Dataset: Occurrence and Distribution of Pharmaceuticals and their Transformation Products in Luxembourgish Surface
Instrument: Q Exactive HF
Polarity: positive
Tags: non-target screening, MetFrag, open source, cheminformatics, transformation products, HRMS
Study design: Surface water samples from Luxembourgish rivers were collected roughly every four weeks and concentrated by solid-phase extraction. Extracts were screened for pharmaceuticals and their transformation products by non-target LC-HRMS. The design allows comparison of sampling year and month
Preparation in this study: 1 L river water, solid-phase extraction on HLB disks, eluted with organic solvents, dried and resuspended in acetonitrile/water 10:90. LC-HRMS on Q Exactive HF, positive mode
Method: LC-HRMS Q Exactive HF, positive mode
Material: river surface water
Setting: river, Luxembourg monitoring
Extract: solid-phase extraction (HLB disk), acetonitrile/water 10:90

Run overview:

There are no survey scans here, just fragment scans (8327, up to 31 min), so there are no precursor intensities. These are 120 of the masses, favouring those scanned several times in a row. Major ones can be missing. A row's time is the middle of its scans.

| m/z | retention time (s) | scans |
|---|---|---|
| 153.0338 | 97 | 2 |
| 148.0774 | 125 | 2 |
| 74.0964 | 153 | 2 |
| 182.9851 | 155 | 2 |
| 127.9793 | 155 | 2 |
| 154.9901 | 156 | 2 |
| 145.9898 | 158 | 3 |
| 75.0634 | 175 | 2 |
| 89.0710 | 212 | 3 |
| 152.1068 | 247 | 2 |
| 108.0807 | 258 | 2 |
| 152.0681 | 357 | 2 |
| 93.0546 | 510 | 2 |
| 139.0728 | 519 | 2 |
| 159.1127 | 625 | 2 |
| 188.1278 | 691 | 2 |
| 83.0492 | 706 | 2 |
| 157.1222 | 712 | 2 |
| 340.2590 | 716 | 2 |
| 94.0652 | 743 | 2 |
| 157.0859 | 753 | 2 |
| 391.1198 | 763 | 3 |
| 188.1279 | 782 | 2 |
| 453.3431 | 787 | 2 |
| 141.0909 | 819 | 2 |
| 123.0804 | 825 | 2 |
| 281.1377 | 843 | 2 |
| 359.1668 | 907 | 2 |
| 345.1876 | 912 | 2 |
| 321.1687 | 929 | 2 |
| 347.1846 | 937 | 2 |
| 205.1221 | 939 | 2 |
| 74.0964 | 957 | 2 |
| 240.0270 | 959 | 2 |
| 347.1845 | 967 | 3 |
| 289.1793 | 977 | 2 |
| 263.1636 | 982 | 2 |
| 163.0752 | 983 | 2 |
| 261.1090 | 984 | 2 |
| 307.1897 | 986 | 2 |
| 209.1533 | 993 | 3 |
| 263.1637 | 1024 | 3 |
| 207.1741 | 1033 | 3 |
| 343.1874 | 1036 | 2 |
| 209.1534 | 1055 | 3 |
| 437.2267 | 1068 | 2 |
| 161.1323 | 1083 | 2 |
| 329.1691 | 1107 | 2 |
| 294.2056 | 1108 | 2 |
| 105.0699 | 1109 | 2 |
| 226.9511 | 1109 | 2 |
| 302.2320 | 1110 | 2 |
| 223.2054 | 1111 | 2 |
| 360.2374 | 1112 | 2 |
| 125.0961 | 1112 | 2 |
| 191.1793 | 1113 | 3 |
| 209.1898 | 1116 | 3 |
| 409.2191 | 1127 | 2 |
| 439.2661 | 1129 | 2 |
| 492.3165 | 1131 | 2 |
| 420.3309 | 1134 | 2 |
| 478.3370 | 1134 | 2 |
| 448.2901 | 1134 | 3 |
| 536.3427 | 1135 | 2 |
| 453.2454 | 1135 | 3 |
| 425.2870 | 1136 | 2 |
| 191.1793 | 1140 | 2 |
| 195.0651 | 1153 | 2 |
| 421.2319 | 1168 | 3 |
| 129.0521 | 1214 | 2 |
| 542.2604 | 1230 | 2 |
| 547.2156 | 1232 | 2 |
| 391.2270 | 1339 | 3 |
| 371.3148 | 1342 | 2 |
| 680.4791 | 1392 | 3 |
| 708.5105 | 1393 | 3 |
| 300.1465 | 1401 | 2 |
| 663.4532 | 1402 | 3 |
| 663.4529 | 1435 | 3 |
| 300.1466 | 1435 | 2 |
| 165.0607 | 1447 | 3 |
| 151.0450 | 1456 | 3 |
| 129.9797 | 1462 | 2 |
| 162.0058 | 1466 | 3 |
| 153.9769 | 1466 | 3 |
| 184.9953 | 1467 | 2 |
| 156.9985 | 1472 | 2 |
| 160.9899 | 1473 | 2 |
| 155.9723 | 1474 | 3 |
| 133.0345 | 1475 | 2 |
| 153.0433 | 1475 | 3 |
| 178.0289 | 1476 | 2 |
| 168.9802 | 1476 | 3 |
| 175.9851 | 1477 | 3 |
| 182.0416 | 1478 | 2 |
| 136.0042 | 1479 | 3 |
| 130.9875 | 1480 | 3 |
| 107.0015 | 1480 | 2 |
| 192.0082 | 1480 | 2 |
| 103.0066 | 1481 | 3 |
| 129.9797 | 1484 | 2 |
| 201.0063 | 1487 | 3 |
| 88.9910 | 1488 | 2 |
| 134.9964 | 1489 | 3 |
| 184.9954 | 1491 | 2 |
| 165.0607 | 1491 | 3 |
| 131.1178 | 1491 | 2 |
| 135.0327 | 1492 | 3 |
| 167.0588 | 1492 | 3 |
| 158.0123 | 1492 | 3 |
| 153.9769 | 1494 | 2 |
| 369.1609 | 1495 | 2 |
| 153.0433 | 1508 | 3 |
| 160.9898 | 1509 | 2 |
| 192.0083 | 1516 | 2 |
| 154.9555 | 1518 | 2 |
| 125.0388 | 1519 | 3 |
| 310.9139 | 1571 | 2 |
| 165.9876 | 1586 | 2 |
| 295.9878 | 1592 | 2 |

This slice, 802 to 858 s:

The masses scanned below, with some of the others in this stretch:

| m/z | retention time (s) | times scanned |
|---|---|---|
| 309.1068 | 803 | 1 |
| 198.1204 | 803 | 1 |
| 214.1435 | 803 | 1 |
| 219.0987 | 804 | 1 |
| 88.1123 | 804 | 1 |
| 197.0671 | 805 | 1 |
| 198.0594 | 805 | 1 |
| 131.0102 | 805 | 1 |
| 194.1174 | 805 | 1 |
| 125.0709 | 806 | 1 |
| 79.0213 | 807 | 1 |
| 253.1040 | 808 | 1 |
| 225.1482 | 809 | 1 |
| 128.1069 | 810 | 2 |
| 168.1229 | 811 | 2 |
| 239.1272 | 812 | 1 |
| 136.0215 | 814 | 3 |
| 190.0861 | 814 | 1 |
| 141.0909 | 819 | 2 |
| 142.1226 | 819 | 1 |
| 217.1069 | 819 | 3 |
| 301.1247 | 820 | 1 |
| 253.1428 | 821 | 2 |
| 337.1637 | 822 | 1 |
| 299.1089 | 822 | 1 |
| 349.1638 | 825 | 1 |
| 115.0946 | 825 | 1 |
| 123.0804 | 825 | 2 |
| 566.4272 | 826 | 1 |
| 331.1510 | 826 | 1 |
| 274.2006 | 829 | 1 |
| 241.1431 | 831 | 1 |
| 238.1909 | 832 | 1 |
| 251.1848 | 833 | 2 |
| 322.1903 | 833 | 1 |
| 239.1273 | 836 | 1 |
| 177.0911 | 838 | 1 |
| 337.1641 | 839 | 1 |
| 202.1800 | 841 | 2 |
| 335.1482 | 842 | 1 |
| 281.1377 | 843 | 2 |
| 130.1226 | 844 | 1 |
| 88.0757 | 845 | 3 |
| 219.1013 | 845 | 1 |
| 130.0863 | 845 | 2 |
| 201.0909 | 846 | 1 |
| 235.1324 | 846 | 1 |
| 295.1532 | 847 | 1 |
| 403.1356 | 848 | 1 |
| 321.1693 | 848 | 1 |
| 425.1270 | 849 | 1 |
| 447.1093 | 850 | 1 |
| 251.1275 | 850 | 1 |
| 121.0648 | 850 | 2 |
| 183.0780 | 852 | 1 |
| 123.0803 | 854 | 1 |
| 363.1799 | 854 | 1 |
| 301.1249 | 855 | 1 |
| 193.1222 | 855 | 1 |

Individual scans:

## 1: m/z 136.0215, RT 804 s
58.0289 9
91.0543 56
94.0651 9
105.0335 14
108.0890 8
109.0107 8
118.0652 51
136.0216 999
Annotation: Ion formula C7H6NS+; adduct and structure open. A better scan would help confirm this.

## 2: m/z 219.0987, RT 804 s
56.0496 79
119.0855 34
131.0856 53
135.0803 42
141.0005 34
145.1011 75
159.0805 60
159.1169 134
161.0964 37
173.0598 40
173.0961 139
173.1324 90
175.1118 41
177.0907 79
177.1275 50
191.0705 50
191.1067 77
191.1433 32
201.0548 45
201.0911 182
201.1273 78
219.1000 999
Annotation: Ion formula C11H16NaO3+; adduct and structure open. This ion alone may not settle the call.

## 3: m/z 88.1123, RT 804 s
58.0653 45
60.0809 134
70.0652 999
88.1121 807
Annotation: Ion C5H14N+, likely [M+H]+ of C5H13N; structure open.

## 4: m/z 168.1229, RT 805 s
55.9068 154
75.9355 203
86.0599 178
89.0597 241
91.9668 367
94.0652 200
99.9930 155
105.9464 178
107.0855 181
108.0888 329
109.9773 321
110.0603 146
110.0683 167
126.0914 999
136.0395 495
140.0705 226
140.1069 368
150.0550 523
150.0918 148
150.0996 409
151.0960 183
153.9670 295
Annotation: Ion formula probably C6H18NO4+. This ion alone may not settle the call.

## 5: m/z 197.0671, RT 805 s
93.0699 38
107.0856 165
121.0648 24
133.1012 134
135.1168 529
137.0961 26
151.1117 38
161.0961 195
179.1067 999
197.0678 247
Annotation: No annotation.

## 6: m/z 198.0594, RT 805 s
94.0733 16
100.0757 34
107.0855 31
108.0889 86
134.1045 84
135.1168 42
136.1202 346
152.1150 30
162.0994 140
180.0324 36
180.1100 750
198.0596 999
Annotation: Ion formula probably C6H13FNO3S+. This spectrum alone may not be enough to confirm it.

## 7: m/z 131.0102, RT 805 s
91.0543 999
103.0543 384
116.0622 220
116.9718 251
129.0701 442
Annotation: Not annotated.

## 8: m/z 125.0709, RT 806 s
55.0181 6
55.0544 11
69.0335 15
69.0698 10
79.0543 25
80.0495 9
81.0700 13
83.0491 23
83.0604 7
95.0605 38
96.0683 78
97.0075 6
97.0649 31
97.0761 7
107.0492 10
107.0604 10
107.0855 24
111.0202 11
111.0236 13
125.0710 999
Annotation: Ion C6H9N2O+, likely [M+H]+ of C6H8N2O; structure open. Estimated probability 0.85.
Candidates for C6H8N2O [M+H]+, with the chance of each: Cn1cnc(CC=O)c1, p=23%; 2-(3-methylimidazol-4-yl)acetaldehyde, Cn1cncc1CC=O, p=7%; none of these, p=70%
Peak formulas, by exact mass: m/z 125.0710 precursor; m/z 107.0604 C6H7N2+ (H2O lost); m/z 97.0761 C5H9N2+ (CO lost); m/z 95.0605 C5H7N2+ (CH2O lost); m/z 83.0604 C4H7N2+ (C2H2O lost); m/z 83.0491 C5H7O+ (CH2N2 lost); m/z 80.0495 C5H6N+ (CH3NO lost); m/z 69.0698 C5H9+ (CN2O lost); m/z 69.0335 C4H5O+ (C2H4N2 lost); m/z 55.0544 C4H7+ (C2H2N2O lost); m/z 55.0181 C3H3O+ (C3H6N2 lost)

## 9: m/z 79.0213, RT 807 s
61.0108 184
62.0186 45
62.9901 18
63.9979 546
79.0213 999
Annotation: Dimethyl sulfoxide, C[S+](C)[O-]; C2H6OS, [M+H]+. No standard was run. Estimated probability 0.90.
Candidates for C2H6OS [M+H]+, with the chance of each: Dimethyl sulfoxide, C[S+](C)[O-], p=90%; none of these, p=10%
Peak formulas, by exact mass: m/z 79.0213 precursor; m/z 61.0108 C2H5S+ (H2O lost)

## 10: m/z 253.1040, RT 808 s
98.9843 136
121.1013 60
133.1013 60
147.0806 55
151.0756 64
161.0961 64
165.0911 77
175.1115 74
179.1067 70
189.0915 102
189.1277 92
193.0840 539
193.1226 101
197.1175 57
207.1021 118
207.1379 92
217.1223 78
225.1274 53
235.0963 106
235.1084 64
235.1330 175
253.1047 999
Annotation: Ion C11H18NaO5+, likely [M+Na]+ of C11H18O5; structure open. A better scan would help confirm this. Estimated probability 0.74.
Peak formulas, by exact mass: m/z 253.1047 precursor; m/z 193.0840 C9H14NaO3+ (C2H4O2 lost); m/z 179.1067 C11H15O2+; m/z 165.0911 C10H13O2+; m/z 161.0961 C11H13O+; m/z 151.0756 C9H11O2+; m/z 147.0806 C10H11O+; m/z 133.1013 C10H13+; m/z 121.1013 C9H13+

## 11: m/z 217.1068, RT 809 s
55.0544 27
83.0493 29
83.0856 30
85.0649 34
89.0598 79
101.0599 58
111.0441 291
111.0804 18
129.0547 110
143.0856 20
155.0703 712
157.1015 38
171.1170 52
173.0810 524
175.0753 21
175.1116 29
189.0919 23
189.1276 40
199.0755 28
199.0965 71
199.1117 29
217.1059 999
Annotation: Tentatively Lactone G (AA-DEG), O=C1CCCCC(=O)OCCOCCO1 or a related isomer (C10H16O5, [M+H]+). Estimated probability 0.61.
Candidates for C10H16O5 [M+H]+, with the chance of each: Lactone G (AA-DEG), O=C1CCCCC(=O)OCCOCCO1, p=46%; none of these, p=54%
Peak formulas, by exact mass: m/z 217.1059 precursor; m/z 199.0965 C10H15O4+ (H2O lost); m/z 173.0810 C8H13O4+ (C2H4O lost); m/z 155.0703 C8H11O3+ (C2H6O2 lost); m/z 129.0547 C6H9O3+ (C4H8O2 lost); m/z 111.0441 C6H7O2+; m/z 101.0599 C5H9O2+; m/z 89.0598 C4H9O2+; m/z 85.0649 C5H9O+; m/z 83.0856 C6H11+; m/z 83.0493 C5H7O+

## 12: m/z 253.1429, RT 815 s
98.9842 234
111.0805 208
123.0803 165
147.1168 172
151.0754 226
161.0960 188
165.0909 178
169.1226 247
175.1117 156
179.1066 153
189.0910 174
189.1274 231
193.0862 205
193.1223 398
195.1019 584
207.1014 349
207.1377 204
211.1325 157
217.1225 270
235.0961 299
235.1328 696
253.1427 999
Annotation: Ion formula C14H21O4+; adduct and structure open. Estimated probability 1.00.
Peak formulas, by exact mass: m/z 253.1427 precursor; m/z 235.1328 C14H19O3+ (H2O lost); m/z 217.1225 C14H17O2+ (2 H2O lost); m/z 211.1325 C12H19O3+ (C2H2O lost); m/z 207.1377 C13H19O2+ (CH2O2 lost); m/z 207.1014 C12H15O3+ (C2H6O lost); m/z 195.1019 C11H15O3+ (C3H6O lost); m/z 193.1223 C12H17O2+ (C2H4O2 lost); m/z 193.0862 C11H13O3+ (C3H8O lost); m/z 189.1274 C13H17O+ (CH2O2 + H2O lost); m/z 189.0910 C12H13O2+; m/z 179.1066 C11H15O2+ (C3H6O2 lost); m/z 175.1117 C12H15O+ (C2H6O3 lost); m/z 169.1226 C10H17O2+ (C4H4O2 lost); m/z 165.0909 C10H13O2+ (C4H8O2 lost); m/z 161.0960 C11H13O+ (C3H8O3 lost); m/z 151.0754 C9H11O2+; m/z 147.1168 C11H15+; m/z 123.0803 C8H11O+; m/z 111.0805 C7H11O+

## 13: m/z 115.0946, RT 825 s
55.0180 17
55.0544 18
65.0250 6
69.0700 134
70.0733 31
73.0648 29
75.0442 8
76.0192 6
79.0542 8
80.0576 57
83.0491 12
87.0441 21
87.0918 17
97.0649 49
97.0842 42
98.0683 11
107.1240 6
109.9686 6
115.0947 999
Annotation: Precursor loses H2O to 97.0842, H2O + NH3 to 80.0576.

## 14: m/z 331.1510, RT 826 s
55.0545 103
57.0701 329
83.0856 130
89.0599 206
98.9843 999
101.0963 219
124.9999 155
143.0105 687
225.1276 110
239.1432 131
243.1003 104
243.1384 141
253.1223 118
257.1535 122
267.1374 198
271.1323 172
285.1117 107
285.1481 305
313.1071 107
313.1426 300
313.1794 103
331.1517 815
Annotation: Small ions: 101.0963 C6H13O+, 89.0599 C4H9O2+, 83.0856 C6H11+, 57.0701 C4H9+, 55.0545 C4H7+. Ranked ion formulas (unconfirmed): C17H24NaO5+, score 0.16.

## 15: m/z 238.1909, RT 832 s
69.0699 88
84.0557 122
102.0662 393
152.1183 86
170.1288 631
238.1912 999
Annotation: Ion C13H24N3O+, likely [M+H]+ of C13H23N3O; structure open. Estimated probability 0.95.
Peak formulas, by exact mass: m/z 238.1912 precursor; m/z 170.1288 C8H16N3O+ (C5H8 lost); m/z 152.1183 C8H14N3+ (C5H10O lost); m/z 102.0662 C3H8N3O+; m/z 84.0557 C3H6N3+; m/z 69.0699 C5H9+

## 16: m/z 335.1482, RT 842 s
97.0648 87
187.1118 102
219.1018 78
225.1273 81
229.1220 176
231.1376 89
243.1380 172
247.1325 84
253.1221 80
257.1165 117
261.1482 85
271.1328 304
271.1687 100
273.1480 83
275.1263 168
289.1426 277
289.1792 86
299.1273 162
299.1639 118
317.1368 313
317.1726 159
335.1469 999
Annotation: Precursor loses H2O to 317.1368, CH2O2 to 289.1426, C2H4O2 to 275.1263, CH2O2 + H2O to 271.1328. Small ions: 97.0648 C6H9O+.

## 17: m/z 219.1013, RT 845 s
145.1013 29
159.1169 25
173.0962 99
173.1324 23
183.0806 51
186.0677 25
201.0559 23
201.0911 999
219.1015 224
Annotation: Ion formula C13H15O3+; adduct and structure open. A better scan would help confirm this. Estimated probability 0.93.
Peak formulas, by exact mass: m/z 219.1015 precursor; m/z 201.0911 C13H13O2+ (H2O lost); m/z 183.0806 C13H11O+ (2 H2O lost); m/z 173.0962 C12H13O+ (CH2O2 lost)

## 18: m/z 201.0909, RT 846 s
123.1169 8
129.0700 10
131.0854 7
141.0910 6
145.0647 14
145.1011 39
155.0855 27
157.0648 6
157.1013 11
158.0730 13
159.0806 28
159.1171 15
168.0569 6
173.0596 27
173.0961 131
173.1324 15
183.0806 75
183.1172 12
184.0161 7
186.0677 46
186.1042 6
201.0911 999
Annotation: Ion formula C13H13O2+; adduct and structure open. Estimated probability 1.00.
Peak formulas, by exact mass: m/z 201.0911 precursor; m/z 186.0677 C12H10O2+•; m/z 183.0806 C13H11O+ (H2O lost); m/z 173.0961 C12H13O+ (CO lost); m/z 173.0596 C11H9O2+ (C2H4 lost); m/z 159.0806 C11H11O+ (C2H2O lost); m/z 157.1013 C12H13+ (CO2 lost); m/z 157.0648 C11H9O+ (C2H4O lost); m/z 155.0855 C12H11+ (CH2O2 lost); m/z 145.1011 C11H13+ (C2O2 lost); m/z 145.0647 C10H9O+ (C3H4O lost); m/z 131.0854 C10H11+ (C3H2O2 lost); m/z 129.0700 C10H9+ (C3H4O2 lost)

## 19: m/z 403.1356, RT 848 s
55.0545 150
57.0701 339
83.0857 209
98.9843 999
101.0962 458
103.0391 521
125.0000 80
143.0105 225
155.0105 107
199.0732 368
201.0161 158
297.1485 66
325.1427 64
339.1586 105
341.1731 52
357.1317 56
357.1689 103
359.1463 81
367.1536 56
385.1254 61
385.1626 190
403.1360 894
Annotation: Ranked ion formulas (unconfirmed): C14H28O11P+, score 0.67; C19H24NaO8+, score 0.11. The first would be C14H27O11P as [M+H]+. Assuming C14H28O11P+: peaks explained: 385.1254 C14H26O10P+, 359.1463 C13H28O9P+, 357.1317 C13H26O9P+, 201.0161 C4H10O7P+, 199.0732 C6H16O5P+, 155.0105 C3H8O5P+, 143.0105 C2H8O5P+, 125.0000 C2H6O4P+, 103.0391 C4H7O3+, 101.0962 C6H13O+, 98.9843 H4O4P+, 83.0857 C6H11+, 57.0701 C4H9+, 55.0545 C4H7+.

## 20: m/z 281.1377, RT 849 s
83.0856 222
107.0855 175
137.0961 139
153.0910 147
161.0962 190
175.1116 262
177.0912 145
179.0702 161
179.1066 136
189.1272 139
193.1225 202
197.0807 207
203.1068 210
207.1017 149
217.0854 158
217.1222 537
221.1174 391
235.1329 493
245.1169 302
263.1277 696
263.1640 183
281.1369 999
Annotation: Ion C15H21O5+, likely [M+H]+ of C15H20O5; structure open. Estimated probability 0.84.
Peak formulas, by exact mass: m/z 281.1369 precursor; m/z 263.1277 C15H19O4+ (H2O lost); m/z 245.1169 C15H17O3+ (2 H2O lost); m/z 235.1329 C14H19O3+ (CH2O2 lost); m/z 221.1174 C13H17O3+ (C2H4O2 lost); m/z 217.1222 C14H17O2+ (CH2O2 + H2O lost); m/z 217.0854 C13H13O3+; m/z 207.1017 C12H15O3+ (C3H6O2 lost); m/z 203.1068 C13H15O2+ (C2H6O3 lost); m/z 197.0807 C10H13O4+ (C5H8O lost); m/z 193.1225 C12H17O2+ (C3H4O3 lost); m/z 189.1272 C13H17O+ (C2H4O4 lost); m/z 179.1066 C11H15O2+; m/z 179.0702 C10H11O3+; m/z 177.0912 C11H13O2+; m/z 175.1116 C12H15O+; m/z 161.0962 C11H13O+; m/z 153.0910 C9H13O2+; m/z 137.0961 C9H13O+; m/z 107.0855 C8H11+; m/z 83.0856 C6H11+

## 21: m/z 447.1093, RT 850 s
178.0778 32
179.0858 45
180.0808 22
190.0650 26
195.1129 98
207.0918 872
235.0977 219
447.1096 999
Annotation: Ranked ion formulas (unconfirmed): C26H15N4O4+, score 0.33.

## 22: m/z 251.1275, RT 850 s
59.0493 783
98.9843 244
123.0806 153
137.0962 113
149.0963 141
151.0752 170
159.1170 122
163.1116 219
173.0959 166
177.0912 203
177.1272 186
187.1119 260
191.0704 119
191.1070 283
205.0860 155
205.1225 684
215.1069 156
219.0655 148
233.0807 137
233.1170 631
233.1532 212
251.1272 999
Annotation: Ion C14H19O4+, likely [M+H]+ of C14H18O4; structure open. Estimated probability 0.81.
Peak formulas, by exact mass: m/z 251.1272 precursor; m/z 233.1170 C14H17O3+ (H2O lost); m/z 215.1069 C14H15O2+ (2 H2O lost); m/z 205.1225 C13H17O2+ (CH2O2 lost); m/z 205.0860 C12H13O3+ (C2H6O lost); m/z 191.1070 C12H15O2+ (C2H4O2 lost); m/z 191.0704 C11H11O3+ (C3H8O lost); m/z 187.1119 C13H15O+ (CH2O2 + H2O lost); m/z 177.1272 C12H17O+ (C2H2O3 lost); m/z 177.0912 C11H13O2+ (C3H6O2 lost); m/z 173.0959 C12H13O+ (C2H6O3 lost); m/z 163.1116 C11H15O+ (C3H4O3 lost); m/z 159.1170 C12H15+ (C2H4O4 lost); m/z 151.0752 C9H11O2+; m/z 149.0963 C10H13O+; m/z 137.0962 C9H13O+; m/z 123.0806 C8H11O+; m/z 59.0493 C3H7O+

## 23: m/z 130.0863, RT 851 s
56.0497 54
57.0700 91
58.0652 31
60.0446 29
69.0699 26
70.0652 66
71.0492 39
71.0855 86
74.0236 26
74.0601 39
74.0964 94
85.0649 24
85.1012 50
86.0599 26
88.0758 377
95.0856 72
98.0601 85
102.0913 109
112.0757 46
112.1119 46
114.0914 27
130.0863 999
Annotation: Ion C6H12NO2+, likely [M+H]+ of C6H11NO2; structure open. Estimated probability 0.84.
Peak formulas, by exact mass: m/z 130.0863 precursor; m/z 112.0757 C6H10NO+ (H2O lost); m/z 102.0913 C5H12NO+ (CO lost); m/z 98.0601 C5H8NO+ (CH4O lost); m/z 88.0758 C4H10NO+ (C2H2O lost); m/z 86.0599 C4H8NO+ (C2H4O lost); m/z 85.0649 C5H9O+ (CH3NO lost); m/z 74.0964 C4H12N+ (C2O2 lost); m/z 74.0601 C3H8NO+ (C3H4O lost); m/z 74.0236 C2H4NO2+ (C4H8 lost); m/z 71.0855 C5H11+ (CHNO2 lost); m/z 71.0492 C4H7O+ (C2H5NO lost); m/z 70.0652 C4H8N+ (C2H4O2 lost); m/z 69.0699 C5H9+ (CH3NO2 lost); m/z 60.0446 C2H6NO+ (C4H6O lost); m/z 58.0652 C3H8N+ (C3H4O2 lost); m/z 57.0700 C4H9+ (C2H3NO2 lost); m/z 56.0497 C3H6N+ (C3H6O2 lost)

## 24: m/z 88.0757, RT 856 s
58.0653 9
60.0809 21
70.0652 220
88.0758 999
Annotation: Ion C4H10NO+, likely [M+H]+ of C4H9NO; structure open. Estimated probability 0.98.
Candidates for C4H9NO [M+H]+, with the chance of each: 2-(1-Aziridinyl)ethanol, OCCN1CC1, p=34%; 3-ethylaziridin-2-ol, CCC1NC1O, p=10%; (1-methylaziridin-2-yl)methanol, CN1CC1CO, p=9%; none of these, p=47%
Peak formulas, by exact mass: m/z 88.0758 precursor; m/z 70.0652 C4H8N+ (H2O lost); m/z 60.0809 C3H10N+ (CO lost); m/z 58.0653 C3H8N+ (CH2O lost)

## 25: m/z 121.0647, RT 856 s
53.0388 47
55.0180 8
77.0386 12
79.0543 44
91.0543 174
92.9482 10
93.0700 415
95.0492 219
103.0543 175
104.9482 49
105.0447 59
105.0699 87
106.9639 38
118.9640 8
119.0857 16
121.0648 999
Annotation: Ion formula C8H9O+; adduct and structure open. Estimated probability 1.00.
Peak formulas, by exact mass: m/z 121.0648 precursor; m/z 103.0543 C8H7+ (H2O lost); m/z 95.0492 C6H7O+ (C2H2 lost); m/z 93.0700 C7H9+ (CO lost); m/z 91.0543 C7H7+ (CH2O lost); m/z 79.0543 C6H7+ (C2H2O lost); m/z 53.0388 C4H5+ (C4H4O lost)

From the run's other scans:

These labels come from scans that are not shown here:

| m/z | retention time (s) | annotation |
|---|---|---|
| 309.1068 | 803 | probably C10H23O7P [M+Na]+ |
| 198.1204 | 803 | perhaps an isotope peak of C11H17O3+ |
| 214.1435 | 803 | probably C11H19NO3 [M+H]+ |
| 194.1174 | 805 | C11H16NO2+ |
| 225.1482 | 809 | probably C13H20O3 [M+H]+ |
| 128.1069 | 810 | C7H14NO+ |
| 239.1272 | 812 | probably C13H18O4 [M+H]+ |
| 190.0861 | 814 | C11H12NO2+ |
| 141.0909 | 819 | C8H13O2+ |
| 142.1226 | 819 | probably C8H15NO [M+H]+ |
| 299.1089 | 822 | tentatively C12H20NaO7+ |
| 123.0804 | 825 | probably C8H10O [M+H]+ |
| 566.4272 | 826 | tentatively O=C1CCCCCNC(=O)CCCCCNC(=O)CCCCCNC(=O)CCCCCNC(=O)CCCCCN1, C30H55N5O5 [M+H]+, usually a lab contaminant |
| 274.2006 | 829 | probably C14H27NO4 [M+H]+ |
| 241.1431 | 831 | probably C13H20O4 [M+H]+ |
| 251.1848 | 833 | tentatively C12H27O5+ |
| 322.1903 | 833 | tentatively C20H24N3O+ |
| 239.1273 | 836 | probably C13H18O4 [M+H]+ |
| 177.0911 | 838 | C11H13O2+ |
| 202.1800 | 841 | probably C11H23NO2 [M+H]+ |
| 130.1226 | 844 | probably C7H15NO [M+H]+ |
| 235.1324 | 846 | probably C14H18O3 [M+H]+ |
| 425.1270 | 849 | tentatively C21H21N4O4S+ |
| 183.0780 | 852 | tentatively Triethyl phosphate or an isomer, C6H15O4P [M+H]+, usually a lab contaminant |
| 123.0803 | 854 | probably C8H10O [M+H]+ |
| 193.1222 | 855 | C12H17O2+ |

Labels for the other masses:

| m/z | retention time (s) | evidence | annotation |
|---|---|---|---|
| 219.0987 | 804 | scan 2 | probably C11H16NaO3+ |
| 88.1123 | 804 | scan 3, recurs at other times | probably C5H13N [M+H]+ (perhaps background, or a peak's tail) |
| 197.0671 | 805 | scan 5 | unknown |
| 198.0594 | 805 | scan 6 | tentatively C6H13FNO3S+ |
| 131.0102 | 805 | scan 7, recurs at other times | unknown (perhaps background, or a peak's tail) |
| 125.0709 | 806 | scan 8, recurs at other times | probably C6H8N2O [M+H]+ (perhaps background, or a peak's tail) |
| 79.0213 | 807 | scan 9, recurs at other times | Dimethyl sulfoxide, C2H6OS [M+H]+, usually a lab contaminant (perhaps background, or a peak's tail) |
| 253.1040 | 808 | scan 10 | probably C11H18O5 [M+Na]+ |
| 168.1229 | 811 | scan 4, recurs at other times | tentatively C6H18NO4+ (perhaps background, or a peak's tail) |
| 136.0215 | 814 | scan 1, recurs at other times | probably C7H6NS+ (perhaps background, or a peak's tail) |
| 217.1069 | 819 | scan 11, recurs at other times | tentatively Lactone G (AA-DEG) or an isomer, C10H16O5 [M+H]+, usually a lab contaminant (perhaps background, or a peak's tail) |
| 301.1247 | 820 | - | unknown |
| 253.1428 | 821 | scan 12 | C14H21O4+ |
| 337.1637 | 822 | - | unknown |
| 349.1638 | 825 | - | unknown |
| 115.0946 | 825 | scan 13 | unknown |
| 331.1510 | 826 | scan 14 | unknown |
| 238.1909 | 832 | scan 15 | probably C13H23N3O [M+H]+ |
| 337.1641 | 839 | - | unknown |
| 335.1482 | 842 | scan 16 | unknown |
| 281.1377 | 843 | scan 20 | probably C15H20O5 [M+H]+ |
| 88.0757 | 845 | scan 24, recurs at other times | probably C4H9NO [M+H]+ (perhaps background, or a peak's tail) |
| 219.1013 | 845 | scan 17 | probably C13H15O3+ |
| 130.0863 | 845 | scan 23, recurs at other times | probably C6H11NO2 [M+H]+ (perhaps background, or a peak's tail) |
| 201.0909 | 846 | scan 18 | C13H13O2+ |
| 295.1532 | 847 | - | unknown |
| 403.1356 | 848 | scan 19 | unknown |
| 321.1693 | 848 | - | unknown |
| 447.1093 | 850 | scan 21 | unknown |
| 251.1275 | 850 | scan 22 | probably C14H18O4 [M+H]+ |
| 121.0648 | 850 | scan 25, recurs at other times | C8H9O+ (perhaps background, or a peak's tail) |
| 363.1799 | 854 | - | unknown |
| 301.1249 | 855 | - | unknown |